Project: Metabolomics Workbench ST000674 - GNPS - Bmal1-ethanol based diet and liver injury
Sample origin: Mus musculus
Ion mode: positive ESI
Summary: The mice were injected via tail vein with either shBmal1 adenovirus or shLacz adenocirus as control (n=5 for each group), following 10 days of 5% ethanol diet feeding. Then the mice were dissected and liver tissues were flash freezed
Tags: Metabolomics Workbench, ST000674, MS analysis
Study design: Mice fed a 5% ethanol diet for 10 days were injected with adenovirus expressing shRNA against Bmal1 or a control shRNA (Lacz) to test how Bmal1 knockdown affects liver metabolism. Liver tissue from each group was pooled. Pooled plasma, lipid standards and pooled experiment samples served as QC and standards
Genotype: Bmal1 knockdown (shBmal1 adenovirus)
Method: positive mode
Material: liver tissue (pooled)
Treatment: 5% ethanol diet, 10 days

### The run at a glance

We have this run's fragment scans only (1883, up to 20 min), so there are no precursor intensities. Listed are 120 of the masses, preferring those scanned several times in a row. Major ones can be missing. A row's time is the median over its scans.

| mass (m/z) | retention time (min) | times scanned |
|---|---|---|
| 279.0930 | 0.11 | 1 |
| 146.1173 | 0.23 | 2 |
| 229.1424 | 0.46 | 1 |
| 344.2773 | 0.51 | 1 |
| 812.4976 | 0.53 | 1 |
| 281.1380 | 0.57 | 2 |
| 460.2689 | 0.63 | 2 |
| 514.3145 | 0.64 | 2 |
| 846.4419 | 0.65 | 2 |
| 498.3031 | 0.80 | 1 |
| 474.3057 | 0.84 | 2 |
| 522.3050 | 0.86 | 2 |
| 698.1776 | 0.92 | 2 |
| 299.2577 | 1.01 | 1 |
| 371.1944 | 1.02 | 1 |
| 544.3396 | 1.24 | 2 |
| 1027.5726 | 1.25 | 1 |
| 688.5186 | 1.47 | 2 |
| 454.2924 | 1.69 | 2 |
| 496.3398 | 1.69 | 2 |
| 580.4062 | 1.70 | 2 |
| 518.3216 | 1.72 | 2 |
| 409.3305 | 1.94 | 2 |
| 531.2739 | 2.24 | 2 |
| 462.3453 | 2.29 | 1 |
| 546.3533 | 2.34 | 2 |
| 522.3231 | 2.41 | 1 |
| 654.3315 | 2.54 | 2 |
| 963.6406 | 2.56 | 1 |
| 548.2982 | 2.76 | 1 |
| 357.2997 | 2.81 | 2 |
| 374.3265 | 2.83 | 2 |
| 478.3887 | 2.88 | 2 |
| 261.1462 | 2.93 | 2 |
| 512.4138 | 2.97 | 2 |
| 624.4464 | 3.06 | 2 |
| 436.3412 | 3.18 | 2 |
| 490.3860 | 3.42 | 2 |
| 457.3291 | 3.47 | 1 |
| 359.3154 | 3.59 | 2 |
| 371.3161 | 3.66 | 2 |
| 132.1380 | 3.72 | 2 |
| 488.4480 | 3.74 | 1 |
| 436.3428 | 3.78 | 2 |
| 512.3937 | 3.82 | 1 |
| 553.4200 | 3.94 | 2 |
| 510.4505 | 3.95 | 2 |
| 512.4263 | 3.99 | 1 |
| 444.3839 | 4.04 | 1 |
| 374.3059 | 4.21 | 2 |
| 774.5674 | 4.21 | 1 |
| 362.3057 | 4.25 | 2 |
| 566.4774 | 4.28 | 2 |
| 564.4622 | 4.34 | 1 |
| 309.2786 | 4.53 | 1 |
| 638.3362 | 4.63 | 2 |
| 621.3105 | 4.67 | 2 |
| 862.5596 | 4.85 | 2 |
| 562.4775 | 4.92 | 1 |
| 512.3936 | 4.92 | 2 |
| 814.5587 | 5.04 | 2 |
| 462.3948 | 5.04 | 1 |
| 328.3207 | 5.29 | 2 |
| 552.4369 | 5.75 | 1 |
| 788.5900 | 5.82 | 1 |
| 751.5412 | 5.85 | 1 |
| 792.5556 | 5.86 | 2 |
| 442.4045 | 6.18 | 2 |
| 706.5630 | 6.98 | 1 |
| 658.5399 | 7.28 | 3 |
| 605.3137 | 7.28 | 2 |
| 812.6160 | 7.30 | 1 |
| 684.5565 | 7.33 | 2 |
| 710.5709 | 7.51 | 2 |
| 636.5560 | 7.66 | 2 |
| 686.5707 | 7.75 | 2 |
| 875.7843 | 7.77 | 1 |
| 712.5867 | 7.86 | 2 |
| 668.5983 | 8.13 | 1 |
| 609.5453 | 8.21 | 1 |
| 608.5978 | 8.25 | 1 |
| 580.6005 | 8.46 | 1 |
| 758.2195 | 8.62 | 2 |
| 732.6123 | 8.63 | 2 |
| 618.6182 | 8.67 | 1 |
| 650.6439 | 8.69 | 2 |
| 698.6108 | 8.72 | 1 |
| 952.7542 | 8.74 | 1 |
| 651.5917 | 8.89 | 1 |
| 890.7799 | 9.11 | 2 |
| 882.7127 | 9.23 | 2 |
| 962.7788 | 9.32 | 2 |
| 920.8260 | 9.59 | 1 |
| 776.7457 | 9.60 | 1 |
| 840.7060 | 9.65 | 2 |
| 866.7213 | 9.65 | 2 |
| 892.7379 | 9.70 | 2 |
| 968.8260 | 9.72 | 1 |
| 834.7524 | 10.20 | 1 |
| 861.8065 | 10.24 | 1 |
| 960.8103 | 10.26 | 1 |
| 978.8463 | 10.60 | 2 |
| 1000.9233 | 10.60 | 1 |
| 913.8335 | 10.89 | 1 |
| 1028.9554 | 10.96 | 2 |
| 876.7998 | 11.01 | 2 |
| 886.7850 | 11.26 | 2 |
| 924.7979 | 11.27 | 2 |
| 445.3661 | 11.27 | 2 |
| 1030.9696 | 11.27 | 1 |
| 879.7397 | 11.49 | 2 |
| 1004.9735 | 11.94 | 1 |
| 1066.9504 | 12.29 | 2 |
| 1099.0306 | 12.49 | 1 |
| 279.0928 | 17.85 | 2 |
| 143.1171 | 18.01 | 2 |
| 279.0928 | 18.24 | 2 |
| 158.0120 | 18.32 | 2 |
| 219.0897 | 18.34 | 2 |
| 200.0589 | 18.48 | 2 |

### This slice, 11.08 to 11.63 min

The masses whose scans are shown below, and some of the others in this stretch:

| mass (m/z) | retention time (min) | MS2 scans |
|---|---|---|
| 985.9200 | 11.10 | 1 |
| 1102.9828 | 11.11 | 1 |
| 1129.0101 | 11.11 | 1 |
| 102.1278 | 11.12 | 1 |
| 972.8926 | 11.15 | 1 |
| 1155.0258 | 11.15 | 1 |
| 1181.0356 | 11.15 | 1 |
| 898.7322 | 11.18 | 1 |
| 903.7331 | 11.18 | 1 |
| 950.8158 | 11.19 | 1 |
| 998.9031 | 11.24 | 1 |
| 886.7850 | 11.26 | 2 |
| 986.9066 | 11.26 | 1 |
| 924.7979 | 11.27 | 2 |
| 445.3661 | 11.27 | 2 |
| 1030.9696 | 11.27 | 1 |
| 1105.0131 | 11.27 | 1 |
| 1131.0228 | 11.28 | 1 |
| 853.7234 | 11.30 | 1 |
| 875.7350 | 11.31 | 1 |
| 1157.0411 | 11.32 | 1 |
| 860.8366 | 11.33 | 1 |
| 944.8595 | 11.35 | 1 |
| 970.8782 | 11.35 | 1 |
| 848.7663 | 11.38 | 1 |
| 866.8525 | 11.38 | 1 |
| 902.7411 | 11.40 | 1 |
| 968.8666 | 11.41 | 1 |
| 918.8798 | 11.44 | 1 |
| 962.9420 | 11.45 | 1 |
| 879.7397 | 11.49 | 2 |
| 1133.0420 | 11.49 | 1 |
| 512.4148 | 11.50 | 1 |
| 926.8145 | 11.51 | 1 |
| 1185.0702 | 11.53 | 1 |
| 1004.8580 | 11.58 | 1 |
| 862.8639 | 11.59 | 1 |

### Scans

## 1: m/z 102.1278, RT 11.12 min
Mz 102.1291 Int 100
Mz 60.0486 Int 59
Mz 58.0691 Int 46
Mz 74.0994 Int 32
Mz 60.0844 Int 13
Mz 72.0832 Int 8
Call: Best ion formula, uncertain: C6H16N+. Possibly formed in the source. Much of the strong signal is not assigned to this ion.

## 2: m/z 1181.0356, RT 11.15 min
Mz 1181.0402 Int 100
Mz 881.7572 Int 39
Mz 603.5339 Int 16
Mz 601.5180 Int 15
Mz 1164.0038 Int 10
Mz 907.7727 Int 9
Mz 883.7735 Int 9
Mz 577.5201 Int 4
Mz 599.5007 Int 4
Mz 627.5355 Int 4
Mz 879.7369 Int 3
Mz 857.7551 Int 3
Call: Best ion formula, uncertain: C75H138NO8+. Estimated probability 0.65. Class: Glycerolipids.
Assigned peaks: m/z 1181.0402 C75H138NO8+ (precursor) | m/z 907.7727 C59H103O6+ | m/z 883.7735 C57H103O6+ | m/z 881.7572 C57H101O6+ | m/z 857.7551 C55H101O6+

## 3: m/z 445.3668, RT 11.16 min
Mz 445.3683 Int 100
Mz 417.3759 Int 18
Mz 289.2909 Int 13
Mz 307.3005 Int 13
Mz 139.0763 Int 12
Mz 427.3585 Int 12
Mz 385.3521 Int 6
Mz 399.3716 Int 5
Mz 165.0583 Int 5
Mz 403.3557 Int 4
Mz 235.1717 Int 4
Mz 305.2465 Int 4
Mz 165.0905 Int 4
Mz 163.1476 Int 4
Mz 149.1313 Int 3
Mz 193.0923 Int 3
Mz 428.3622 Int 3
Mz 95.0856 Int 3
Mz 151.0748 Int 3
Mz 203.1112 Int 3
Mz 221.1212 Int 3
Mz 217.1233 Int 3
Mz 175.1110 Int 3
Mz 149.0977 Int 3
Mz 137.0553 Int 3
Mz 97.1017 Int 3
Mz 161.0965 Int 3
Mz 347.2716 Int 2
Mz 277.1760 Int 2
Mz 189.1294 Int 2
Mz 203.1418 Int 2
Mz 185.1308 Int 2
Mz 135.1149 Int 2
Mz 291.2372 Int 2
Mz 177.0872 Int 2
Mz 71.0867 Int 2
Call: Mass differences fit H2O to 427.3585, C2H2O to 403.3557. Small ions: 163.1476 C12H19+, 139.0763 C8H11O2+, 97.1017 C7H13+, 95.0856 C7H11+. No confident formula. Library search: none.

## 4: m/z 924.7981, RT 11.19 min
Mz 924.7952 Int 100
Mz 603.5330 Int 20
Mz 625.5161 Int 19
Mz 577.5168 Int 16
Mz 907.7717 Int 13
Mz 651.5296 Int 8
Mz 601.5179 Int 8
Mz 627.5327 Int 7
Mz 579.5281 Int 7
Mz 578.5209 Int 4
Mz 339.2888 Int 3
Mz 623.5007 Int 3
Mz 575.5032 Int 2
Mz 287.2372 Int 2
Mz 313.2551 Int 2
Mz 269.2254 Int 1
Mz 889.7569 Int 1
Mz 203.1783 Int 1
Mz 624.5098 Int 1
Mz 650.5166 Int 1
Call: triacylglycerol; TG 56:6; C59H102O6; [M+NH4]+.
Assigned peaks: m/z 924.7952 C59H106NO6+ (precursor) | m/z 907.7717 C59H103O6+ | m/z 627.5327 C41H71O4+ | m/z 625.5161 C41H69O4+ | m/z 623.5007 C41H67O4+ | m/z 603.5330 C39H71O4+ | m/z 601.5179 C39H69O4+ | m/z 577.5168 C37H69O4+ | m/z 575.5032 C37H67O4+ | m/z 339.2888 C21H39O3+ | m/z 287.2372 C20H31O+ | m/z 269.2254 C20H29+ | m/z 203.1783 C15H23+

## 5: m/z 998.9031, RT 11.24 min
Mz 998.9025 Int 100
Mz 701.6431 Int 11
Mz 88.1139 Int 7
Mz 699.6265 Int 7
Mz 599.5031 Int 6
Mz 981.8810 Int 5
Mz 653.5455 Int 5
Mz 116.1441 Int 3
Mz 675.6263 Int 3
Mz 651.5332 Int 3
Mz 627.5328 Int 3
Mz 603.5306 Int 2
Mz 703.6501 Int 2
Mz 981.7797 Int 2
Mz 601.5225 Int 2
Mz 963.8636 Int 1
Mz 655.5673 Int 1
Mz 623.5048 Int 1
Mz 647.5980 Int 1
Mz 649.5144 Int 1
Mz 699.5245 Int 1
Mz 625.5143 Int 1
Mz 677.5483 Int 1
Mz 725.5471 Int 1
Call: Mass differences fit NH3 to 981.8810. Small ions: 116.1441 C7H18N+. No confident formula. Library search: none.

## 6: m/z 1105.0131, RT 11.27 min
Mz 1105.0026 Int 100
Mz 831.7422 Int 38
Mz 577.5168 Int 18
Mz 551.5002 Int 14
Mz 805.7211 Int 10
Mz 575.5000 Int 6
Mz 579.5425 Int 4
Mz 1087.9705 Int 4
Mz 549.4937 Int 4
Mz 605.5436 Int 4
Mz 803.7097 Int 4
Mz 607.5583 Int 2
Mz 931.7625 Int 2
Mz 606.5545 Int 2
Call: [M+NH4]+ of C69H130O8: CCCCCCCCC=CCCCCCCCC(=O)OC(CCCCCCCCC)CCCCCC(=O)OCC(COC(=O)CCCCCCCCCCCCCCC)OC(=O)CCCCCCCCCCCCCCC, or an isomer much like it.

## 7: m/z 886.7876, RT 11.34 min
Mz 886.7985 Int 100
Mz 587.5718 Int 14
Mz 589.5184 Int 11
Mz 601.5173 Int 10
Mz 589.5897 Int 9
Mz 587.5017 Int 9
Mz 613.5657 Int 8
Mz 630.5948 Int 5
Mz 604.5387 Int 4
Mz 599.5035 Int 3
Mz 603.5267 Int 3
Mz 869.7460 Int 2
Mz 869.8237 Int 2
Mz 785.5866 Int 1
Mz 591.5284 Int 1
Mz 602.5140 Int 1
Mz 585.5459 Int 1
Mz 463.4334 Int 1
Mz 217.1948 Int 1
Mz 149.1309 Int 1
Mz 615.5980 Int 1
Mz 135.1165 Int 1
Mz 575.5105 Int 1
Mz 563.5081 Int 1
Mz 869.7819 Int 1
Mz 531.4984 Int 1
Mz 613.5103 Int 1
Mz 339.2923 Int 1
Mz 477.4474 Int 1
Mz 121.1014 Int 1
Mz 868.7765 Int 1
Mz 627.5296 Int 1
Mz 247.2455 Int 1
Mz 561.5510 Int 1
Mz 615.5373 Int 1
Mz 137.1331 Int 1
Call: Composition C56H104NO6+; not identified further. Estimated probability 0.98. Class: Glycerolipids.
Assigned peaks: m/z 868.7765 C56H102NO5+ | m/z 630.5948 C42H78O3+• | m/z 615.5373 C40H71O4+ | m/z 602.5140 C38H68NO4+ | m/z 601.5173 C39H69O4+ | m/z 599.5035 C39H67O4+ | m/z 589.5897 C40H77O2+ | m/z 589.5184 C38H69O4+ | m/z 587.5017 C38H67O4+ | m/z 585.5459 C36H73O5+ | m/z 531.4984 C32H67O5+ | m/z 477.4474 C35H57+ | m/z 217.1948 C16H25+ | m/z 137.1331 C10H17+ | m/z 135.1165 C10H15+ | m/z 121.1014 C9H13+

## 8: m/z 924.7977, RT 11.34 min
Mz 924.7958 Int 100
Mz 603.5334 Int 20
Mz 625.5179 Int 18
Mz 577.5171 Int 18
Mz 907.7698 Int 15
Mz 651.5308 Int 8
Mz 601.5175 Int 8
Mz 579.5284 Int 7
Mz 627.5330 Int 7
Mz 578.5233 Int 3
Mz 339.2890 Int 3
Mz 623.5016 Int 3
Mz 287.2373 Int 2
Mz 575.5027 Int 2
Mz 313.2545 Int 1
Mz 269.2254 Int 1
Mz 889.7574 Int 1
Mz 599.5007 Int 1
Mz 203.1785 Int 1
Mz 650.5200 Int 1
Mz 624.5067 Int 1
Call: Level 3: TG 56:6 | C59H102O6 | [M+NH4]+.
Assigned peaks: m/z 924.7958 C59H106NO6+ (precursor) | m/z 627.5330 C41H71O4+ | m/z 625.5179 C41H69O4+ | m/z 623.5016 C41H67O4+ | m/z 603.5334 C39H71O4+ | m/z 601.5175 C39H69O4+ | m/z 599.5007 C39H67O4+ | m/z 577.5171 C37H69O4+ | m/z 575.5027 C37H67O4+ | m/z 339.2890 C21H39O3+ | m/z 313.2545 C22H33O+ | m/z 287.2373 C20H31O+ | m/z 269.2254 C20H29+ | m/z 203.1785 C15H23+

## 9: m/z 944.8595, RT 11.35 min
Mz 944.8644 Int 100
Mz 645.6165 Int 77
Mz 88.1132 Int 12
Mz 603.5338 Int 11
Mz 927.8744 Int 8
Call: Best ion formula, uncertain: C60H114NO6+.
Assigned peaks: m/z 944.8644 C60H114NO6+ (precursor) | m/z 645.6165 C43H81O3+ | m/z 603.5338 C39H71O4+

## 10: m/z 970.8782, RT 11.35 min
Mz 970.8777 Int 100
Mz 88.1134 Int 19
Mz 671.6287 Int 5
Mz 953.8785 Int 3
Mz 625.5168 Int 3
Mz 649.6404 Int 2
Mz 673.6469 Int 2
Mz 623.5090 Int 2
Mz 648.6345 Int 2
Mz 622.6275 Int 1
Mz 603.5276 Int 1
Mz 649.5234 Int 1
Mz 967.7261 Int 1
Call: Best ion formula, uncertain: C62H116NO6+.

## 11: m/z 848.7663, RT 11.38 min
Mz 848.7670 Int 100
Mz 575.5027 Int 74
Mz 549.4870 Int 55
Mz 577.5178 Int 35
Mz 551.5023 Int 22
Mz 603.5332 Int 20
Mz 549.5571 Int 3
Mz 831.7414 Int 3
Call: Level 3: TG 50:2 | C53H98O6 | [M+NH4]+.
Assigned peaks: m/z 848.7670 C53H102NO6+ (precursor) | m/z 831.7414 C53H99O6+ | m/z 603.5332 C39H71O4+ | m/z 577.5178 C37H69O4+ | m/z 575.5027 C37H67O4+ | m/z 551.5023 C35H67O4+ | m/z 549.4870 C35H65O4+

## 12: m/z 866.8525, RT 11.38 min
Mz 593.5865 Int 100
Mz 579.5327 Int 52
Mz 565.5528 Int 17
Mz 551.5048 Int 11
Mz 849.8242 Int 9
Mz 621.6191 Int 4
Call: Best ion formula, uncertain: C55H112NO5+.
Assigned peaks: m/z 849.8242 C55H109O5+ | m/z 621.6191 C41H81O3+ | m/z 593.5865 C39H77O3+ | m/z 565.5528 C37H73O3+

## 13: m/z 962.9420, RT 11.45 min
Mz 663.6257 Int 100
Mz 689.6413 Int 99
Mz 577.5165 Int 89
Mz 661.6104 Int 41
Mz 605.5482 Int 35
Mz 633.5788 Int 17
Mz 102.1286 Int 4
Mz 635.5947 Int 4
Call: Best ion formula, uncertain: C62H124NO5+.

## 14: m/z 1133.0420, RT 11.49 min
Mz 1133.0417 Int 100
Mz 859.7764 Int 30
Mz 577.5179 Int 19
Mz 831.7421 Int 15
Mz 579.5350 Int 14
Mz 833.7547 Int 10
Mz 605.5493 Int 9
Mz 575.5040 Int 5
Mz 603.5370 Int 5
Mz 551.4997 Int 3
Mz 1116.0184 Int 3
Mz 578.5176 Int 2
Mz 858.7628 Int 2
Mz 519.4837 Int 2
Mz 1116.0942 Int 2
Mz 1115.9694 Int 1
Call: Tentatively CCCCCCCCC=CCCCCCCCC(=O)OCC(COC(=O)CCCCCCCCCCCCCCC)OC(=O)CCCCCCCCCCC(CCCCCC)OC(=O)CCCCCCCCCCCCCCC or a related isomer (C71H134O8, [M+NH4]+). Estimated probability 0.53. Class: Glycerolipids.
Ranked candidates for C71H134O8 [M+NH4]+: CCCCCCCCC=CCCCCCCCC(=O)OCC(COC(=O)CCCCCCCCCCCCCCC)OC(=O)CCCCCCCCCCC(CCCCCC)OC(=O)CCCCCCCCCCCCCCC 36% | CCCCCCCCC=CCCCCCCCC(=O)OCC(COC(=O)CCCCCCCCCCCCCCCCC)OC(=O)CCCCCCCCC(CCCCCC)OC(=O)CCCCCCCCCCCCCCC 17% | CCCCCCCCC=CCCCCCCCC(=O)OC(COC(=O)CCCCCCCCCCCCCCC)COC(=O)CCCCCCCC(CCCCCCCCC)OC(=O)CCCCCCCCCCCCCCC (in silico) 3% | something else 44%
Assigned peaks: m/z 1133.0417 C71H138NO8+ (precursor) | m/z 1116.0184 C71H135O8+ | m/z 859.7764 C55H103O6+ | m/z 833.7547 C53H101O6+ | m/z 831.7421 C53H99O6+

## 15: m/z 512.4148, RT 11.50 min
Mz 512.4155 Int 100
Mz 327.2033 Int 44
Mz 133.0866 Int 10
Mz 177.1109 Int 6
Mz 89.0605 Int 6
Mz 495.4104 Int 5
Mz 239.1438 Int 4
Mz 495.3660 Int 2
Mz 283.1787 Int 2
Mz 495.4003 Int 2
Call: Likely formula C26H54O8 ([M+NH4]+, ion C26H58NO8+). Estimated probability 0.94.
Ranked candidates for C26H54O8 [M+NH4]+: Dodecylheptaglycol, CCCCCCCCCCCCOCCOCCOCCOCCOCCOCCOCCO 14% | CCCCCCCCCCC(C)OCCOCCOCCOCCOCCOCCOCCO (in silico) 7% | CCCCCCCC(CCCC)OCCOCCOCCOCCOCCOCCOCCO 6% | something else 73%
Assigned peaks: m/z 512.4155 C26H58NO8+ (precursor) | m/z 327.2033 C14H31O8+ | m/z 133.0866 C6H13O3+ | m/z 89.0605 C4H9O2+

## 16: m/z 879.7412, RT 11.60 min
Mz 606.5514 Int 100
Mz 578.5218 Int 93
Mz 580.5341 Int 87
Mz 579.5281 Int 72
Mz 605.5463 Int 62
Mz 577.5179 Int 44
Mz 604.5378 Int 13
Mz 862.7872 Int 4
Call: Best ion formula, uncertain: C55H100NaO6+. The call may need more than this one scan.

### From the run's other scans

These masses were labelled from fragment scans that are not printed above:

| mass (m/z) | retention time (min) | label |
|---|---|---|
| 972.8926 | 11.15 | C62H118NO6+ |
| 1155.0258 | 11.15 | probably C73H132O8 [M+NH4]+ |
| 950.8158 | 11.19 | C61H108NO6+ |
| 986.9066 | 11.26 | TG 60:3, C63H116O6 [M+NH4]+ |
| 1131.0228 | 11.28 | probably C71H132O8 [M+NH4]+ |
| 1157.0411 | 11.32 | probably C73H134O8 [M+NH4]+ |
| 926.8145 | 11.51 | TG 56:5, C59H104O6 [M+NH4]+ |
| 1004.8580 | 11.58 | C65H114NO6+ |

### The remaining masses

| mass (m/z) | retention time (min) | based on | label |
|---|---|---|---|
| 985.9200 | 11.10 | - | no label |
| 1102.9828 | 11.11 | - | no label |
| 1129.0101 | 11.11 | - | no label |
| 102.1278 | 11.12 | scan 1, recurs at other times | tentatively C6H16N+ (the spectrum may be mixed) (perhaps background, or a peak's tail) |
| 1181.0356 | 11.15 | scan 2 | tentatively C75H138NO8+ |
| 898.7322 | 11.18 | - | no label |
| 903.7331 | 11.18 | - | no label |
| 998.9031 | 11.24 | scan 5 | no label |
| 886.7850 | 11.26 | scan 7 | C56H104NO6+ |
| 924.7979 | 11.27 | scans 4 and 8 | TG 56:6, C59H102O6 [M+NH4]+ |
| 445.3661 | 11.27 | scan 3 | no label |
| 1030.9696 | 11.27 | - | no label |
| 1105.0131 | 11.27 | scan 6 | likely CCCCCCCCC=CCCCCCCCC(=O)OC(CCCCCCCCC)CCCCCC(=O)OCC(COC(=O)CCCCCCCCCCCCCCC)OC(=O)CCCCCCCCCCCCCCC or an isomer, C69H130O8 [M+NH4]+ |
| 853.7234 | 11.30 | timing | probably [M+Na]+ of the molecule that gives 848.7663 (TG 50:2) |
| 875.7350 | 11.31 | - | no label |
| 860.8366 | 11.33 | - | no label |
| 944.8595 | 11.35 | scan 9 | tentatively C60H114NO6+ |
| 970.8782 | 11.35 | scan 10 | tentatively C62H116NO6+ |
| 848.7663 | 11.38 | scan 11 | TG 50:2, C53H98O6 [M+NH4]+ |
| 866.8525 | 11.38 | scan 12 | tentatively C55H112NO5+ |
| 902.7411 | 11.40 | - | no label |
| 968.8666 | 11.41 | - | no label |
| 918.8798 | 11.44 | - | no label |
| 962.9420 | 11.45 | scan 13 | tentatively C62H124NO5+ |
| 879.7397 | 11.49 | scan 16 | tentatively C55H100NaO6+ |
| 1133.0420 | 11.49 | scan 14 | tentatively CCCCCCCCC=CCCCCCCCC(=O)OCC(COC(=O)CCCCCCCCCCCCCCC)OC(=O)CCCCCCCCCCC(CCCCCC)OC(=O)CCCCCCCCCCCCCCC or an isomer, C71H134O8 [M+NH4]+ |
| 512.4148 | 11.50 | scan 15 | probably C26H54O8 [M+NH4]+ |
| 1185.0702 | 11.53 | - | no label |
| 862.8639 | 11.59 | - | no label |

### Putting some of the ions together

- At 11.38 min, 2 masses probably come from one molecule, TG 50:2 (C53H98O6): 848.7663 [M+NH4]+ and 853.7234 [M+Na]+.